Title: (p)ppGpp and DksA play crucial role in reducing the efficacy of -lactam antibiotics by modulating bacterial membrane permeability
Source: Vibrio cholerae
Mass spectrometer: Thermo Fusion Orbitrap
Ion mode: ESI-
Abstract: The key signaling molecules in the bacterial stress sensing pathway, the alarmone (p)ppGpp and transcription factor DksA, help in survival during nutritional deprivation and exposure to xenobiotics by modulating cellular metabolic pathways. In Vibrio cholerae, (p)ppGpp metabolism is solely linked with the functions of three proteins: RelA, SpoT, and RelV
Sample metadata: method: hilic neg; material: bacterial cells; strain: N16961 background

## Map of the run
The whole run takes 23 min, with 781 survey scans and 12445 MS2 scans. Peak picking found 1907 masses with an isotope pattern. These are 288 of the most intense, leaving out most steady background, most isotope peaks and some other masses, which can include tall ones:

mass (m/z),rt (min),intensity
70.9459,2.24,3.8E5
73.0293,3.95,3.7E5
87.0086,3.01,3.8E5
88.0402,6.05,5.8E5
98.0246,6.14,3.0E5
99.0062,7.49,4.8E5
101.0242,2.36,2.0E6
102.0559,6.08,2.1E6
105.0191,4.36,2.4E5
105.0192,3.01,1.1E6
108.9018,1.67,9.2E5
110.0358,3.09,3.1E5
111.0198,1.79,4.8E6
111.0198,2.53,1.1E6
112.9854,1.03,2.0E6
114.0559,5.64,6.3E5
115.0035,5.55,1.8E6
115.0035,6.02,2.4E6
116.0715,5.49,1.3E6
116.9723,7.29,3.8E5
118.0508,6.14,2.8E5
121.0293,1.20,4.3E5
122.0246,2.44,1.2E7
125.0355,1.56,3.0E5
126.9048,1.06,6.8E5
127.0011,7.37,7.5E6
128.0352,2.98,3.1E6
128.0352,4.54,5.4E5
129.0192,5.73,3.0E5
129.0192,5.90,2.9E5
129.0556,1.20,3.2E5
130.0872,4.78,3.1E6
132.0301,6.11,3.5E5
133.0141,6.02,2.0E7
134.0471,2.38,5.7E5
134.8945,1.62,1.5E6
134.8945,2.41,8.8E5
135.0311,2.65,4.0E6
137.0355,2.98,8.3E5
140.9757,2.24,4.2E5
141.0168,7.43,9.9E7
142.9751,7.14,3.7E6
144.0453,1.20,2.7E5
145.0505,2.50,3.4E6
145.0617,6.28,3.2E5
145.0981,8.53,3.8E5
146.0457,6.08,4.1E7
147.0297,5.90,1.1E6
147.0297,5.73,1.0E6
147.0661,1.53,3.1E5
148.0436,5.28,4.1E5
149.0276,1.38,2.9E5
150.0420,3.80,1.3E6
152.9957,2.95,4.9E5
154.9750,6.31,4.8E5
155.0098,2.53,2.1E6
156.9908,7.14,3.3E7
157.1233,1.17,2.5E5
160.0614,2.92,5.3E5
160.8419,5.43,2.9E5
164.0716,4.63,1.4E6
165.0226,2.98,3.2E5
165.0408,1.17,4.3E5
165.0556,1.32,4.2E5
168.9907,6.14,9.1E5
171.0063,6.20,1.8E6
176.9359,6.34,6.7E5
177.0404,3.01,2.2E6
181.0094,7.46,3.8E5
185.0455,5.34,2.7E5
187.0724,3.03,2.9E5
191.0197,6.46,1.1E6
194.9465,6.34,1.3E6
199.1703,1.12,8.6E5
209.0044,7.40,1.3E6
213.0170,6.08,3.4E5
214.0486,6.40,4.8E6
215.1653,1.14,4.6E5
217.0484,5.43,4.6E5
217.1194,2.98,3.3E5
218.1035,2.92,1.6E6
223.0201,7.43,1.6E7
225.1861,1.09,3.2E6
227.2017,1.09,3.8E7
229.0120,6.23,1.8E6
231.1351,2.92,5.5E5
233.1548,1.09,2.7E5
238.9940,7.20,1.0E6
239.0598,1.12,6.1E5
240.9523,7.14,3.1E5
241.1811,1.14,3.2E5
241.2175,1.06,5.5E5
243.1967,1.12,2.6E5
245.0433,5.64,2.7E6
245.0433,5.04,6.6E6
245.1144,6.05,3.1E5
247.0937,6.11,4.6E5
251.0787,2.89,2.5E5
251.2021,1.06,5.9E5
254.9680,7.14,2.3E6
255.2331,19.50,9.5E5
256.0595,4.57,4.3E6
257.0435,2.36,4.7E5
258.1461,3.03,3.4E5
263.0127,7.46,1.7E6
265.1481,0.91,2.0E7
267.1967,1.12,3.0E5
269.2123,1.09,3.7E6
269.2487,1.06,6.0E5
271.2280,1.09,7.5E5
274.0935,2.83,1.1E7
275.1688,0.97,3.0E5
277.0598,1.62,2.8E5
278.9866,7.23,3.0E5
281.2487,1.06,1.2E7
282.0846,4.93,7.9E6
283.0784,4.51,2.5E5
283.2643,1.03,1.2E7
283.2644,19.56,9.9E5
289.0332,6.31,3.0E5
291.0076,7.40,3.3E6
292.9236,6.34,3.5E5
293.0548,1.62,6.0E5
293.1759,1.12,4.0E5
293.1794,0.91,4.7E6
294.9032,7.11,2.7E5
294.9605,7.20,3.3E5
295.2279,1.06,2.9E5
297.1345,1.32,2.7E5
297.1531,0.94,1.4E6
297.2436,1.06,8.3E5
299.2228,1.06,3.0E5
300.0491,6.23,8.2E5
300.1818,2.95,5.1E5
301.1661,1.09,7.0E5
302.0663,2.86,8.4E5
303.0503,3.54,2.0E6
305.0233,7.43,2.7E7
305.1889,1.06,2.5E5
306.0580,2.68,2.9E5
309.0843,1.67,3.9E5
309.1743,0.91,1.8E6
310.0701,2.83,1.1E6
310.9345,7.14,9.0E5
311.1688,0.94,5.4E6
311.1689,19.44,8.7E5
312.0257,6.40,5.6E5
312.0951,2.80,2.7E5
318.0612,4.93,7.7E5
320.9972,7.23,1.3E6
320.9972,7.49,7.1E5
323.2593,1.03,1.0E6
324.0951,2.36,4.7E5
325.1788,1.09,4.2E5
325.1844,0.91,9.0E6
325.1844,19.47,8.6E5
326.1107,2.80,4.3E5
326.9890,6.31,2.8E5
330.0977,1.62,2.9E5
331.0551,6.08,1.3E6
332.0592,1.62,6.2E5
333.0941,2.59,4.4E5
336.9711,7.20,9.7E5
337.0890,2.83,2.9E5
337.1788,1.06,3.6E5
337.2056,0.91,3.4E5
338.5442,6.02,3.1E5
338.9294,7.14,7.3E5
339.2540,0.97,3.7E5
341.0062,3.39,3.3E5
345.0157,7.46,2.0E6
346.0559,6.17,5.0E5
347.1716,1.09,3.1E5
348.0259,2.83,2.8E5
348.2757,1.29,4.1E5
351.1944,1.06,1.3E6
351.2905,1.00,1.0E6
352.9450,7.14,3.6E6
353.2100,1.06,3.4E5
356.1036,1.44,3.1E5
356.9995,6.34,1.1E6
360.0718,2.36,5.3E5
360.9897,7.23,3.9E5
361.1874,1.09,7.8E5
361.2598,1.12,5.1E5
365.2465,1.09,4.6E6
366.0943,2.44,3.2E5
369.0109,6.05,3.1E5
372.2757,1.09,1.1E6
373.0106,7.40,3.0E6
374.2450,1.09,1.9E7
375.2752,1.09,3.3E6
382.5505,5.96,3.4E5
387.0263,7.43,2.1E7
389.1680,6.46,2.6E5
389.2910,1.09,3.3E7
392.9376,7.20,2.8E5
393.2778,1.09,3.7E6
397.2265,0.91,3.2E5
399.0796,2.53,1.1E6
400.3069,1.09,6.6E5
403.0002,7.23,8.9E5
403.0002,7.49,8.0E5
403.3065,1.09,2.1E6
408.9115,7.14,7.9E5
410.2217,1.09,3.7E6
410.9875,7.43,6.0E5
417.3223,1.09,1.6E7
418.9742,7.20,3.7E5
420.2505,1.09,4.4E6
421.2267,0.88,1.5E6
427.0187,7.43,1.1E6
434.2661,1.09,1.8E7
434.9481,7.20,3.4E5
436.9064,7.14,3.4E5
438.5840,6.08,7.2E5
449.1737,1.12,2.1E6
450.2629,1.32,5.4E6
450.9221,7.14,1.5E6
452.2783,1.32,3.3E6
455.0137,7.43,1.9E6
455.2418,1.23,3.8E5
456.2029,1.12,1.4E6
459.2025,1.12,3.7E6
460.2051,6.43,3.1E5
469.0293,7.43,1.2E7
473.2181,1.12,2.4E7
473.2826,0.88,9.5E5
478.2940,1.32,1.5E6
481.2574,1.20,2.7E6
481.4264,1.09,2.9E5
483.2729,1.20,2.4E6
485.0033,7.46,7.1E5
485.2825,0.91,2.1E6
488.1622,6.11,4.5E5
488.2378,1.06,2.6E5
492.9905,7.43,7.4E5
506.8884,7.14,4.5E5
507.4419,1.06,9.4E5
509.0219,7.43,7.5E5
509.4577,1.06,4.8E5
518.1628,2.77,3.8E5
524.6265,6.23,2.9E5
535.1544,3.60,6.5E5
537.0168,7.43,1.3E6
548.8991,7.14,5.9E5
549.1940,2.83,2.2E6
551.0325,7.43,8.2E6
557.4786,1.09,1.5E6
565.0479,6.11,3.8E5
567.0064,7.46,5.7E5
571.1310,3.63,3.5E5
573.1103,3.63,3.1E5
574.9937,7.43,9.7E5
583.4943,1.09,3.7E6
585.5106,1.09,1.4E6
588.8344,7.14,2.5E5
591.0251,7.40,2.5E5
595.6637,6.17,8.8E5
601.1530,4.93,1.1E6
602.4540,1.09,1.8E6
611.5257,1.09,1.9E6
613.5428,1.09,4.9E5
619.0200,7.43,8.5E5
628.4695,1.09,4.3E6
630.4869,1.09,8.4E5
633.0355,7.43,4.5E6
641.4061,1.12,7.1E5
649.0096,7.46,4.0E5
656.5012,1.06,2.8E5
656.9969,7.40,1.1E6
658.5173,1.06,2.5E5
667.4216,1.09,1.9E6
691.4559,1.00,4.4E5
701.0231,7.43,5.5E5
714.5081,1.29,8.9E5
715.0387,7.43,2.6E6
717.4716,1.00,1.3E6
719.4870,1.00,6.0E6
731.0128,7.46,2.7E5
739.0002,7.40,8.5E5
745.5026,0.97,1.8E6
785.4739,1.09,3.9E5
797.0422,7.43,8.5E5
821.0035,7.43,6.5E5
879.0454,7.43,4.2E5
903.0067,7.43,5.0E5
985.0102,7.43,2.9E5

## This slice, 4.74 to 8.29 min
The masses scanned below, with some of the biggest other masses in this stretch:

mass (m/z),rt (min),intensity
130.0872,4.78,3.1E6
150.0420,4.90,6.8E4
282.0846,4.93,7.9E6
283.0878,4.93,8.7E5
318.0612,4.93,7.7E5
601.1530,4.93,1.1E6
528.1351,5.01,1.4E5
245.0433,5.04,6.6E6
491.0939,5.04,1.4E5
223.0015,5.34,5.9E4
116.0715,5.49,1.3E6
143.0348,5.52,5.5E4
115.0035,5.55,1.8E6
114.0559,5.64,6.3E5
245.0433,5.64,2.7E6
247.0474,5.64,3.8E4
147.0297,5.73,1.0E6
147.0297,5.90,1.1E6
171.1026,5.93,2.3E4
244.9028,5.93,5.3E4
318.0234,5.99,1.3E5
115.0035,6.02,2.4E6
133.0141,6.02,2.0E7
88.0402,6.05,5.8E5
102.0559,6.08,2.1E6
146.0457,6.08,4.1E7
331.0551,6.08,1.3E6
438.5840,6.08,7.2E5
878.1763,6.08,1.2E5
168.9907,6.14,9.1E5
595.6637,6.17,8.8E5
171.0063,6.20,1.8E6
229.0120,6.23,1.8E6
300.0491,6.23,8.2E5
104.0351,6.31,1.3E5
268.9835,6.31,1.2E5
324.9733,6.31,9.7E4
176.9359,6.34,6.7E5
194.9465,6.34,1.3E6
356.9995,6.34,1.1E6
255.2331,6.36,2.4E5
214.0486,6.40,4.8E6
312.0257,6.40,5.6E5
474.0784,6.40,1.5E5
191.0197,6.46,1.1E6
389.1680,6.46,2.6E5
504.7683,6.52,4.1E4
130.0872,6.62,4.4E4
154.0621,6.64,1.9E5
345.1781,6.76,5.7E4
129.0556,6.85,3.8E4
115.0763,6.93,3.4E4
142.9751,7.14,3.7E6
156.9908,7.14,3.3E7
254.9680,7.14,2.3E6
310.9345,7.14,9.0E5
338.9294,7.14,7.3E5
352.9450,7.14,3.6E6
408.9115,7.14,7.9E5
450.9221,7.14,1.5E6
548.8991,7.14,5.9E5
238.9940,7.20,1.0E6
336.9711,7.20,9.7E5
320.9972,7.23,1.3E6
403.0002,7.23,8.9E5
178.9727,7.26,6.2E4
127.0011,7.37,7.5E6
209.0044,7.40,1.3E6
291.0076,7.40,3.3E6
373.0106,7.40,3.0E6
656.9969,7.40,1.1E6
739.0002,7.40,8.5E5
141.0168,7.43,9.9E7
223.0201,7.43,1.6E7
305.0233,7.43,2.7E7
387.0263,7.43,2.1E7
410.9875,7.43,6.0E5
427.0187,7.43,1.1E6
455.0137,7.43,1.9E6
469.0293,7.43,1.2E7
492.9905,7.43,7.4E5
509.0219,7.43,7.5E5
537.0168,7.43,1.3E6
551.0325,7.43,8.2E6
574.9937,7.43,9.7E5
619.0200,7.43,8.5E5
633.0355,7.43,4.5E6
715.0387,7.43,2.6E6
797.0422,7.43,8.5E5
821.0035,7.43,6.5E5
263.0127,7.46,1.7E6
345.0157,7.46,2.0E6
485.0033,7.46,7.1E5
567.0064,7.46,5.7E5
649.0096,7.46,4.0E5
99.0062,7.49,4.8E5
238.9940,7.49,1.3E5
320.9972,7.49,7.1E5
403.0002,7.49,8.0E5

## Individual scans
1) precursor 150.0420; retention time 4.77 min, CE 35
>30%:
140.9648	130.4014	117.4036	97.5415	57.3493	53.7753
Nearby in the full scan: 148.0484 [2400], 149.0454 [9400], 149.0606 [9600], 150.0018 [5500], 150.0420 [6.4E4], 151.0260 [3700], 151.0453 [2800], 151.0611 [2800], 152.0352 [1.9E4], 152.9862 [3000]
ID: Composition C5H4N5O-; not identified further. May be an in-source fragment. Much of the strong signal is not assigned to this ion.

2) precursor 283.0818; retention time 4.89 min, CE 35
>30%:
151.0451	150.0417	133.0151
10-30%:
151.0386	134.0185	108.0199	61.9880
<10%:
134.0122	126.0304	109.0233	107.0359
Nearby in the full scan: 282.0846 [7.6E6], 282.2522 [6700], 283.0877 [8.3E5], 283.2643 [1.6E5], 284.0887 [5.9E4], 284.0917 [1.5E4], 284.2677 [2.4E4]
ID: No confident match or formula. The spectrum may be mixed.

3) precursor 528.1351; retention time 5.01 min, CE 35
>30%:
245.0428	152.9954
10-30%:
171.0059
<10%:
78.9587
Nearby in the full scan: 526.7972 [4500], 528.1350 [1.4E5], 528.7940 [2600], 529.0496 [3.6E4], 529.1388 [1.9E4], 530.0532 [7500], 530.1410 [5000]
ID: Ion C16H27N5O13P-, likely [M-H]- of C16H28N5O13P; structure open.
Peak assignments: m/z 78.9587 O3P- | m/z 152.9954 C3H6O5P- | m/z 171.0059 C3H8O6P-
Candidates for C16H28N5O13P [M-H]-, with the chance of each: Nc1nc2c(c(=O)[nH]1)N(OP(=O)(OCC(O)CO)OCC(O)CO)CN2C1OC(CO)C(O)C1O (in silico): 12% | Nc1nc2c(ncn2C(CO)OC(OP(=O)(OCC(O)CO)OCC(O)CO)C(O)CO)c(=O)[nH]1 (in silico): 3% | none of these: 85%

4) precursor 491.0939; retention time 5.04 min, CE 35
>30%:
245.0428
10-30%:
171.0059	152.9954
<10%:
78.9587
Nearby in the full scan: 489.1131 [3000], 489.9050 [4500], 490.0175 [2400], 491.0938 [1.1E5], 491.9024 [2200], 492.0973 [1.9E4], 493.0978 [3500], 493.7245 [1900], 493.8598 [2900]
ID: Tentative composition C12H29O16P2-.
Peak assignments: m/z 78.9587 O3P- | m/z 152.9954 C3H6O5P- | m/z 171.0059 C3H8O6P- | m/z 245.0428 C6H14O8P-

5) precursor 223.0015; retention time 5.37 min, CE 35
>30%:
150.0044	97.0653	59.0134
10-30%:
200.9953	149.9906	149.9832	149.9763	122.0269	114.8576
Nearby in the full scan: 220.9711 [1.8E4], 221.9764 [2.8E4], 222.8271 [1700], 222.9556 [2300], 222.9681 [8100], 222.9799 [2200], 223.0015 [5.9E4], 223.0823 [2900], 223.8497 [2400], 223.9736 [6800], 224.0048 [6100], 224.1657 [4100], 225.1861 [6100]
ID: No confident match or formula.

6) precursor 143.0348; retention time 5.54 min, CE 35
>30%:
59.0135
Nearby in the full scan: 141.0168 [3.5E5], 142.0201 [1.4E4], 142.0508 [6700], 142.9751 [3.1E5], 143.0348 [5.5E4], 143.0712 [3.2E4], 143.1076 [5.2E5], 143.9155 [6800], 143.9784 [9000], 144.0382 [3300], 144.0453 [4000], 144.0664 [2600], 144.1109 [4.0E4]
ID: Ion C6H7O4-, likely [M-H]- of C6H8O4; structure open. This scan alone may not settle the call. The spectrum may be mixed.
Peak assignments: m/z 59.0135 C2H3O2-

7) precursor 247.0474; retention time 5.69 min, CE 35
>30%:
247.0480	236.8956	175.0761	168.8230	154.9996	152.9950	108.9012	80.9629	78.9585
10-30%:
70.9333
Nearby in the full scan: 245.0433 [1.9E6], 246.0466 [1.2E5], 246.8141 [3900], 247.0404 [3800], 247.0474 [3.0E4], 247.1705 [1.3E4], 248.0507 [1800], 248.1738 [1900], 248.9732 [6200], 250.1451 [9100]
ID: Ion C8H12N2O5P-, likely [M-H]- of C8H13N2O5P; structure open.

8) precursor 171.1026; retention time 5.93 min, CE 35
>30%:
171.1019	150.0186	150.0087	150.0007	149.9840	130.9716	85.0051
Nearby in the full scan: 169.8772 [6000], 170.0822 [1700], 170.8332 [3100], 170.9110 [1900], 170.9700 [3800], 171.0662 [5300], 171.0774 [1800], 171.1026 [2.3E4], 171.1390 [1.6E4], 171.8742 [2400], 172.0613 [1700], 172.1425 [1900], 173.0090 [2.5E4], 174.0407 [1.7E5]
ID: Tentative composition C9H15O3-. Much of the strong signal is not assigned to this ion. The spectrum may be mixed.

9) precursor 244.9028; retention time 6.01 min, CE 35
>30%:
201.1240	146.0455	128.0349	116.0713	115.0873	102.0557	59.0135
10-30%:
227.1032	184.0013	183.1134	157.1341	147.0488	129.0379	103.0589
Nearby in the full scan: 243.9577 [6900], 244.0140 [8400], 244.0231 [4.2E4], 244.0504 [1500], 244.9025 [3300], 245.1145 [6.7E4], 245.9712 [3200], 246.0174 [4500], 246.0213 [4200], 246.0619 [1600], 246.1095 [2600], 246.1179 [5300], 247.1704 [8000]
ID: Unknown. The spectrum may be mixed.

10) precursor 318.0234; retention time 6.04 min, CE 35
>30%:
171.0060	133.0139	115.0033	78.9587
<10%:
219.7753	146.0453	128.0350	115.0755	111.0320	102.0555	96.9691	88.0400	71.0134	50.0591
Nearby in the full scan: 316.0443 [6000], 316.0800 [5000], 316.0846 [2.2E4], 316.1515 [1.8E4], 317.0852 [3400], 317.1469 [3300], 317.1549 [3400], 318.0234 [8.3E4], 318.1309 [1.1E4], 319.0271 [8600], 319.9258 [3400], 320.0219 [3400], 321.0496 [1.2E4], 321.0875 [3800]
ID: Ranked ion formulas (unconfirmed): C7H13NO11P- 0.82. The first would be C7H14NO11P as [M-H]-. Assuming C7H13NO11P-: peaks explained: 171.0060 C3H8O6P-, 146.0453 C5H8NO4-, 133.0139 C4H5O5-, 128.0350 C5H6NO3-, 115.0033 C4H3O4-, 102.0555 C4H8NO2-, 96.9691 H2O4P-, 78.9587 O3P-, 71.0134 C3H3O2-.

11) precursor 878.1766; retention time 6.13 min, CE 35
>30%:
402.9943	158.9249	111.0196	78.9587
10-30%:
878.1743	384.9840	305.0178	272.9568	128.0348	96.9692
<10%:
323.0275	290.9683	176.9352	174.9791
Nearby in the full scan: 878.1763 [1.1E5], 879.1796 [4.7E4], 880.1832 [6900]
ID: Ion C28H42N5O23P2-, likely [M-H]- of C28H43N5O23P2; structure open.
Peak assignments: m/z 78.9587 O3P- | m/z 96.9692 H2O4P- | m/z 111.0196 C4H3N2O2- | m/z 128.0348 C5H6NO3- | m/z 174.9791 C5H4O5P- | m/z 323.0275 C9H12N2O9P- | m/z 878.1743 precursor
Candidates for C28H43N5O23P2 [M-H]-, with the chance of each: UDP-N-acetylmuramoyl-alanyl-glutamate, CC(=O)NC1C(OP(=O)(O)OP(=O)(O)OCC2OC(n3ccc(=O)[nH]c3=O)C(O)C2O)OC(CO)C(O)C1OC(C)C(=O)NC(C)C(=O)NC(CCC(=O)O)C(=O)O: 50% | none of these: 50%

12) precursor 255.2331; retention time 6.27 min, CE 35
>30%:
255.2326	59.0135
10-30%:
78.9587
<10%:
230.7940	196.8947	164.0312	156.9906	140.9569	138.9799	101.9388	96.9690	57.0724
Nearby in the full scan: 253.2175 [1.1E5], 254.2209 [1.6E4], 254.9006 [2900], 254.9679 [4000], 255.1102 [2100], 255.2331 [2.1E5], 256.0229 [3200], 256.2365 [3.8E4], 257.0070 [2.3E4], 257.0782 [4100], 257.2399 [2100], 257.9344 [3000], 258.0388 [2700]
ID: Tentative composition C16H31O2-.
Peak assignments: m/z 59.0135 C2H3O2- | m/z 255.2326 precursor

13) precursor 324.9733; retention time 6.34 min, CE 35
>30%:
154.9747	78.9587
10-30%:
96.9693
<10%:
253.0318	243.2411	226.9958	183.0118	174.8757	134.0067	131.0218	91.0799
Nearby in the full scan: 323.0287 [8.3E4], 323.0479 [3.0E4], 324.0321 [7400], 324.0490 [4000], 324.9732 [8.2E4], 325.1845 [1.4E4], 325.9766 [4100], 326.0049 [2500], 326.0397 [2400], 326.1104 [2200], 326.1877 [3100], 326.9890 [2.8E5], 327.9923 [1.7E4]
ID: Likely inorganic or metal-containing ion.

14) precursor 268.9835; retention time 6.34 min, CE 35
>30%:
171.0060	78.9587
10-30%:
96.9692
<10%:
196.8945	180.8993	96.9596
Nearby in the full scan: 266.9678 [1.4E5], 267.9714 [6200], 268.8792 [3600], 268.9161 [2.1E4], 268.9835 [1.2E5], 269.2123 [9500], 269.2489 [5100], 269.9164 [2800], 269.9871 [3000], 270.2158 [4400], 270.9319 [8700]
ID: Likely inorganic or metal-containing ion.

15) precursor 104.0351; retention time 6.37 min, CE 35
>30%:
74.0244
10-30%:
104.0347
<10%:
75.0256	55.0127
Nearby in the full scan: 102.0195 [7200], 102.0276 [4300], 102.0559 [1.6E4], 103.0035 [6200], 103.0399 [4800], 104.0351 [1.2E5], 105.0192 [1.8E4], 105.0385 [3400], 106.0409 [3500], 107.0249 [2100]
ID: Ion C3H6NO3-, likely [M-H]- of C3H7NO3; structure open.
Peak assignments: m/z 74.0244 C2H4NO2- | m/z 104.0347 precursor
Candidates for C3H7NO3 [M-H]-, with the chance of each: SERINE, NC(CO)C(=O)O: 26% | none of these: 74%

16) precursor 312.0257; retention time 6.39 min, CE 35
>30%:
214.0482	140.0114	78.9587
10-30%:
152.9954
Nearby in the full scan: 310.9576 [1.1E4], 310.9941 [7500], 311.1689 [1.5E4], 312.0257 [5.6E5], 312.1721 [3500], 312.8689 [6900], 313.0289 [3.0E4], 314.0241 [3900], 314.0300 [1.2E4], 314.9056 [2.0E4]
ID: The ion is best explained as C5H16NO10P2-.
Peak assignments: m/z 78.9587 O3P- | m/z 140.0114 C2H7NO4P- | m/z 152.9954 C3H6O5P- | m/z 214.0482 C5H13NO6P-

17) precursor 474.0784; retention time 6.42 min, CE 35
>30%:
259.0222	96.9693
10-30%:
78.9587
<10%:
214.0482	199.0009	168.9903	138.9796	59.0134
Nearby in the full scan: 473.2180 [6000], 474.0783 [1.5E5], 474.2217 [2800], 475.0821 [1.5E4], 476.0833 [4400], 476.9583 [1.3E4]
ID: Ranked ion formulas (unconfirmed): C23H21ClNO6S- 0.08.

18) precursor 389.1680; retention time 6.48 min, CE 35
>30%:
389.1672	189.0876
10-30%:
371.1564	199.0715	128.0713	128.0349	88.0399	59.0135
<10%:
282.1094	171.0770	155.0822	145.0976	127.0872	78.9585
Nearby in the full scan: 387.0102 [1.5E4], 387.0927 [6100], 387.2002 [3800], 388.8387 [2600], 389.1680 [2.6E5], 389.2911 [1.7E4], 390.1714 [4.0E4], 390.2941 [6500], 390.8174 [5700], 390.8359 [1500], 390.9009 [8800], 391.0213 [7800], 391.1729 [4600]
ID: Ion C15H25N4O8-, likely [M-H]- of C15H26N4O8; structure open.
Peak assignments: m/z 59.0135 C2H3O2- | m/z 88.0399 C3H6NO2- | m/z 127.0872 C6H11N2O- | m/z 128.0349 C5H6NO3- | m/z 128.0713 C6H10NO2- | m/z 145.0976 C6H13N2O2- | m/z 155.0822 C7H11N2O2- | m/z 171.0770 C7H11N2O3- | m/z 189.0876 C7H13N2O4- | m/z 199.0715 C8H11N2O4- | m/z 282.1094 C12H16N3O5- | m/z 371.1564 C15H23N4O7- | m/z 389.1672 precursor
Candidates for C15H26N4O8 [M-H]-, with the chance of each: alanyl-gamma-glutamyl-meso-diaminopimelic acid, CC(N)C(=O)NC(CCC(=O)NC(CCCC(N)C(=O)O)C(=O)O)C(=O)O: 45% | CC(N)C(=O)NC(CCC(=O)O)C(=O)NC(CCCC(N)C(=O)O)C(=O)O: 17% | none of these: 38%

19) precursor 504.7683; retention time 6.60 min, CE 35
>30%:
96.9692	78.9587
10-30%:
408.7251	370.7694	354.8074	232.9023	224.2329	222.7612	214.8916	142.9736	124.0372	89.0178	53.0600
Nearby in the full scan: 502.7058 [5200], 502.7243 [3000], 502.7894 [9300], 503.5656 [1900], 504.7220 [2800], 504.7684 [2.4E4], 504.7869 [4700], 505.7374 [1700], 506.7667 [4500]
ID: Likely inorganic or metal-containing ion.

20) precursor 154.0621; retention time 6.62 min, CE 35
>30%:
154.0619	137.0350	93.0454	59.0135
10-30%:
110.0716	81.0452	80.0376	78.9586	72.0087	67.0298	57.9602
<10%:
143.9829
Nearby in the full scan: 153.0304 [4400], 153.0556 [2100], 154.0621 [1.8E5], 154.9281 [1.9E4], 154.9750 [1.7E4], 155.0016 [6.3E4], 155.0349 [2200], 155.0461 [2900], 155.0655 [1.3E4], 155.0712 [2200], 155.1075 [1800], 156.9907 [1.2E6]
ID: Tentative: histidine (C6H9N3O2, [M-H]-), NC(Cc1cnc[nH]1)C(=O)O, or a close isomer.
Peak assignments: m/z 67.0298 C3H3N2- | m/z 72.0087 C2H2NO2- | m/z 80.0376 C4H4N2-• | m/z 81.0452 C4H5N2- | m/z 93.0454 C5H5N2- | m/z 110.0716 C5H8N3- | m/z 137.0350 C6H5N2O2- | m/z 154.0619 precursor

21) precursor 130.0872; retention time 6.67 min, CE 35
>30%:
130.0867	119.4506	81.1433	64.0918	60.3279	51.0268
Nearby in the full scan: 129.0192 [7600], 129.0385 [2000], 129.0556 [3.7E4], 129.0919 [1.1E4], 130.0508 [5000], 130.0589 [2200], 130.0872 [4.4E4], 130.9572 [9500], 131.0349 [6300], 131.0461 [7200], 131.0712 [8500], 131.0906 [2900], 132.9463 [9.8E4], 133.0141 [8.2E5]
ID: Tentative composition C6H12NO2-. This scan alone may not settle the call. Much of the strong signal is not assigned to this ion.

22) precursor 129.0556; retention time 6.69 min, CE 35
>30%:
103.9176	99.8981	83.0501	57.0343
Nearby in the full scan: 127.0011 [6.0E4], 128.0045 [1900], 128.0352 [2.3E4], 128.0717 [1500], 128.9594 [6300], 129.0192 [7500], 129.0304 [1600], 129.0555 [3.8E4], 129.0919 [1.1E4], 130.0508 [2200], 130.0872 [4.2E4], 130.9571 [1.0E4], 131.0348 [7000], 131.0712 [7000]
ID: Composition C6H9O3-; not identified further.
Peak assignments: m/z 57.0343 C3H5O- | m/z 83.0501 C5H7O-

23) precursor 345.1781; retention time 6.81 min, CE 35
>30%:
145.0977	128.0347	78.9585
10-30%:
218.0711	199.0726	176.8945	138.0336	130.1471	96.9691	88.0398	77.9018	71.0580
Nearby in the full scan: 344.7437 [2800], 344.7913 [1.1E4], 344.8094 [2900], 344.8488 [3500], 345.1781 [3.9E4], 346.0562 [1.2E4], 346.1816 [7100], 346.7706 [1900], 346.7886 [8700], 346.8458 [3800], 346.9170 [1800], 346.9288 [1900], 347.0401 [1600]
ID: Unknown.

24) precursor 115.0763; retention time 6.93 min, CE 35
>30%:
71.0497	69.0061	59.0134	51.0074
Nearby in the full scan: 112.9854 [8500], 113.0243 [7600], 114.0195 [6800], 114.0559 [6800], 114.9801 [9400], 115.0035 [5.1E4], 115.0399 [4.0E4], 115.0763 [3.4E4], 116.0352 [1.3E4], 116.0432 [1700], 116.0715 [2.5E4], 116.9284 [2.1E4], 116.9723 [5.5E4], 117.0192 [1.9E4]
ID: Composition C6H11O2-; not identified further.
Peak assignments: m/z 59.0134 C2H3O2- | m/z 71.0497 C4H7O-

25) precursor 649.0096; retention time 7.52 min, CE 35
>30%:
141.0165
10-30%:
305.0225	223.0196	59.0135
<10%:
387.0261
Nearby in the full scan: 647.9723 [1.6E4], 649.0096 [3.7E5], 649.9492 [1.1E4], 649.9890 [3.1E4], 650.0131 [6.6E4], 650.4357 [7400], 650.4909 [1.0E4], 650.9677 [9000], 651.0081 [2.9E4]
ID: Likely salt cluster ion: C14H24O18PNa6-.

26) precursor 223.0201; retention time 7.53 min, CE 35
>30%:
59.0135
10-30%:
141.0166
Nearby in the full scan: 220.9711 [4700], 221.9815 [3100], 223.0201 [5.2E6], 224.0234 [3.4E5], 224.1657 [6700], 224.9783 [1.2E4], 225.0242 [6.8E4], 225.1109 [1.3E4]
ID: Likely salt cluster ion: C6H9O6Na2-.

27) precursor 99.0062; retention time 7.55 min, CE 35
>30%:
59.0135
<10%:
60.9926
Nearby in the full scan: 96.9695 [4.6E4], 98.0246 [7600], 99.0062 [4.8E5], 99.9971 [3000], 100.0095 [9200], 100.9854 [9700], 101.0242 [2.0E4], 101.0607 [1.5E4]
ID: Likely salt cluster ion: C2H4O3Na-. This scan alone may not settle the call.

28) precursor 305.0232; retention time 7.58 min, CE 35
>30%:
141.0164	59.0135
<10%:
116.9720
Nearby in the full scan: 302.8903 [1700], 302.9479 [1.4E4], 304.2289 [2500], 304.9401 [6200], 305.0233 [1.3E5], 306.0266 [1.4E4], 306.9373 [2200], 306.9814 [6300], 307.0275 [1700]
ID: Likely salt cluster ion: C8H12O8Na3-. This scan alone may not settle the call.

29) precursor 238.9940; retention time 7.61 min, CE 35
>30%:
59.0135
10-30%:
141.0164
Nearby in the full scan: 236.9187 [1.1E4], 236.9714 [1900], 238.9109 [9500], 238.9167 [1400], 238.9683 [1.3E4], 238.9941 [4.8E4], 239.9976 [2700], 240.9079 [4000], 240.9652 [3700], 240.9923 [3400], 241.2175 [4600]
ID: Likely salt cluster ion: C4H9O8PNa-.

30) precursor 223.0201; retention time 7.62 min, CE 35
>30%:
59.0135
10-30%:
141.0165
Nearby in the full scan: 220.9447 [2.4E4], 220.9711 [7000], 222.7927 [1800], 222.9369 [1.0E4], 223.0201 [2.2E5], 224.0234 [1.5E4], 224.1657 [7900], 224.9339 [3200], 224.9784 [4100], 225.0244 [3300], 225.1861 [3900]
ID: Likely salt cluster ion: C6H9O6Na2-.

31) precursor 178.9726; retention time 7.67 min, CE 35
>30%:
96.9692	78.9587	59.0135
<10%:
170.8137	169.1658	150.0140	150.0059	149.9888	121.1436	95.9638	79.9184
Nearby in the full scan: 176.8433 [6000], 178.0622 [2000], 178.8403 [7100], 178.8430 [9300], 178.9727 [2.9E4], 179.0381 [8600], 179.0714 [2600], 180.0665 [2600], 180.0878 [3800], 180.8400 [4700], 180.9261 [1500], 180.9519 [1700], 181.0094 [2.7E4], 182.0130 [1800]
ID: Likely salt cluster ion: C2H5O6PNa-.

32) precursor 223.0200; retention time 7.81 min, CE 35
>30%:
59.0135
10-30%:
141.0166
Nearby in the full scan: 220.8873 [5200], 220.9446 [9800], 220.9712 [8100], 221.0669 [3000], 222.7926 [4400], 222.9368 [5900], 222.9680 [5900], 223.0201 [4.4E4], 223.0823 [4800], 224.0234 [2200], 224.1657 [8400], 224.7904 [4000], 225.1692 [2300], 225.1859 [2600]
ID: Likely salt cluster ion: C6H9O6Na2-. This scan alone may not settle the call.

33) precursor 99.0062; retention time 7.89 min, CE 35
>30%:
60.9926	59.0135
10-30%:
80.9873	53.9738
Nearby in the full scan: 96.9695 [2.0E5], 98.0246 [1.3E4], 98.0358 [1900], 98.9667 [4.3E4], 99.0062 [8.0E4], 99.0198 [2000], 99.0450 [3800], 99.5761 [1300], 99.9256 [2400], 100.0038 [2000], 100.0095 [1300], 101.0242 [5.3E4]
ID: Likely salt cluster ion: C2H4O3Na-. This scan alone may not settle the call.

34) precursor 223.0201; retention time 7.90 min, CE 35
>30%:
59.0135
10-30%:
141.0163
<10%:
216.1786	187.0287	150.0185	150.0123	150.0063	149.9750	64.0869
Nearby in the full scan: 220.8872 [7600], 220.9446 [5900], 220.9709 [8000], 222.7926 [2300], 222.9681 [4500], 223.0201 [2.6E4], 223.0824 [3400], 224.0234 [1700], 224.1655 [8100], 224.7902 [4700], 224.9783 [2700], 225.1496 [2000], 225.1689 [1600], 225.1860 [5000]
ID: Likely salt cluster ion: C6H9O6Na2-.

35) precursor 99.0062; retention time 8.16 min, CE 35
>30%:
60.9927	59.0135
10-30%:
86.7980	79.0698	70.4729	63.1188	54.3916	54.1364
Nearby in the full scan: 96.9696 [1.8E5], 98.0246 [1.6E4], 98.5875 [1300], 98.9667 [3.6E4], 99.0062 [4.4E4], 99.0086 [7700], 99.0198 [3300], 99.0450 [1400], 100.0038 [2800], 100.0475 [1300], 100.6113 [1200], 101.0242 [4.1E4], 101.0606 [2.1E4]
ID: Likely salt cluster ion: C2H4O3Na-. This scan alone may not settle the call. The spectrum may be mixed.

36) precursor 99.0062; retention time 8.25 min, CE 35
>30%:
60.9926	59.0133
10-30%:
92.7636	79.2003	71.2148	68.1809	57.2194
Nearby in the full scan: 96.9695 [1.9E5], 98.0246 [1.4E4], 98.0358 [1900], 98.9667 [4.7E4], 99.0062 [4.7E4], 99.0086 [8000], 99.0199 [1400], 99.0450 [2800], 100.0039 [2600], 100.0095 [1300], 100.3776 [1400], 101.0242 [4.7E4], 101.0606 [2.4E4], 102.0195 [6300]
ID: Likely salt cluster ion: C2H4O3Na-. This scan alone may not settle the call. The spectrum may be mixed.

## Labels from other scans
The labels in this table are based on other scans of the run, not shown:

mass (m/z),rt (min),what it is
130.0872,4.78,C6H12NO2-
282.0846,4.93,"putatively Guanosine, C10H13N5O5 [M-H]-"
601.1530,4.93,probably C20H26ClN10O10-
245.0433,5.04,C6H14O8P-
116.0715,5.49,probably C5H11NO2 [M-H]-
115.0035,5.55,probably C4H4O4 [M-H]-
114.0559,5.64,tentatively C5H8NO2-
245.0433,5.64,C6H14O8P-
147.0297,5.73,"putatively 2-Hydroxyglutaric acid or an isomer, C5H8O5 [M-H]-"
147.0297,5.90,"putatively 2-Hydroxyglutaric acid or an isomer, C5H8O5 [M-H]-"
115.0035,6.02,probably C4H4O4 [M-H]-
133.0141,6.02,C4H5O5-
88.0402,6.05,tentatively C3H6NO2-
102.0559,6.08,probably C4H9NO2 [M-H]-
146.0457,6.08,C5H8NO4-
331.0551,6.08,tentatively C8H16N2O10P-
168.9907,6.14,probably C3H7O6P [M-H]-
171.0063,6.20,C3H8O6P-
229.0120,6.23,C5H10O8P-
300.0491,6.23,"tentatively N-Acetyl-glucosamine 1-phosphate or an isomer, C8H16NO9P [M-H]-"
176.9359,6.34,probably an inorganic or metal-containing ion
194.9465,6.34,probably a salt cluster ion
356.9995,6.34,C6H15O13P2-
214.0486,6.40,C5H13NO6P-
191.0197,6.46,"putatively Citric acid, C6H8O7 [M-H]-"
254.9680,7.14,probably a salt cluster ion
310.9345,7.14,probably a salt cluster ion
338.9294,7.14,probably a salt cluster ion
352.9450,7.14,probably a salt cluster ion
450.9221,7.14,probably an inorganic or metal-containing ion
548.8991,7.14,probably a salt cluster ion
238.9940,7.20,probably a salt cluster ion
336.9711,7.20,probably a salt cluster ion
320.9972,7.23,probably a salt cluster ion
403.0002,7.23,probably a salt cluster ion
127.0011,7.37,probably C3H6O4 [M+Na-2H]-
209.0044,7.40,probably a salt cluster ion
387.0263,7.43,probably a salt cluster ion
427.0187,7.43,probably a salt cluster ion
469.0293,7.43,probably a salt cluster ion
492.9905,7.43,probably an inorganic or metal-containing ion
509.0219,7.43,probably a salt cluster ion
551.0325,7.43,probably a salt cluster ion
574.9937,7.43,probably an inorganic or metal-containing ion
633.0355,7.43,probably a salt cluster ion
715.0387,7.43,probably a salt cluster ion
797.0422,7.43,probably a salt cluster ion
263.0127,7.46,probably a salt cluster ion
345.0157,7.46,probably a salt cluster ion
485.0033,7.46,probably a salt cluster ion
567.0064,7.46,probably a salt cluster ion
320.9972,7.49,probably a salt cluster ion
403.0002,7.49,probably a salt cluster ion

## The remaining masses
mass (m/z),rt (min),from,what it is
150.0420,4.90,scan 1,probably C5H4N5O- (the spectrum may be mixed)
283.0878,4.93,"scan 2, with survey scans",probably an isotope peak of 282.0846
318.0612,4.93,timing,probably [M+Cl]- of the molecule that gives 282.0846 (putatively Guanosine)
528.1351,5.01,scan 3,probably C16H28N5O13P [M-H]-
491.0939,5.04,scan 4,tentatively C12H29O16P2-
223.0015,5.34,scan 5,no label
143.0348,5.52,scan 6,probably C6H8O4 [M-H]- (the spectrum may be mixed)
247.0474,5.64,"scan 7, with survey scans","probably an isotope peak of 245.0433, and not the ion that its scan alone suggests"
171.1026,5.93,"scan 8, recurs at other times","tentatively C9H15O3- (the spectrum may be mixed) (perhaps background, or a peak's tail)"
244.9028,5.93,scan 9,no label
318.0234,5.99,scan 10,no label
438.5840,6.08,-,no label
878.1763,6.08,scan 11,probably C28H43N5O23P2 [M-H]-
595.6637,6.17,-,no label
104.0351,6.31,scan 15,probably C3H7NO3 [M-H]-
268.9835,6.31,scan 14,probably an inorganic or metal-containing ion
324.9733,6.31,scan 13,probably an inorganic or metal-containing ion
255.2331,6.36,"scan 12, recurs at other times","tentatively C16H31O2- (perhaps background, or a peak's tail)"
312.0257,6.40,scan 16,C5H16NO10P2-
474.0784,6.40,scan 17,no label
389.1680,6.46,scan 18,probably C15H26N4O8 [M-H]-
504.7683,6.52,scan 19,probably an inorganic or metal-containing ion
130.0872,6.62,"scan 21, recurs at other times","tentatively C6H12NO2- (the spectrum may be mixed) (perhaps background, or a peak's tail)"
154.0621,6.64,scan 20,"tentatively histidine or an isomer, C6H9N3O2 [M-H]-"
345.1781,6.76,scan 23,no label
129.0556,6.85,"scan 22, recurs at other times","C6H9O3- (perhaps background, or a peak's tail)"
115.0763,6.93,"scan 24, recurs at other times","C6H11O2- (perhaps background, or a peak's tail)"
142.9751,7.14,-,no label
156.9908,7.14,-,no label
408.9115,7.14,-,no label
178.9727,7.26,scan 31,probably a salt cluster ion
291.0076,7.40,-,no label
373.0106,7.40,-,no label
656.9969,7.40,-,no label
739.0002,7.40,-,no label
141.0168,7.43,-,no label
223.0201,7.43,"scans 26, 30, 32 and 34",probably a salt cluster ion
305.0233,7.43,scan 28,probably a salt cluster ion
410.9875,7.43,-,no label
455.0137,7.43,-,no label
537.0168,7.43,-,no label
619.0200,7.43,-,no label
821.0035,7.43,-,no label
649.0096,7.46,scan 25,probably a salt cluster ion
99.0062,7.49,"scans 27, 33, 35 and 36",probably a salt cluster ion
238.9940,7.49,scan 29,probably a salt cluster ion

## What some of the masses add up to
- At 4.93 min, 2 masses probably come from one molecule, putatively Guanosine (C10H13N5O5): 282.0846 [M-H]- and 318.0612 [M+Cl]-.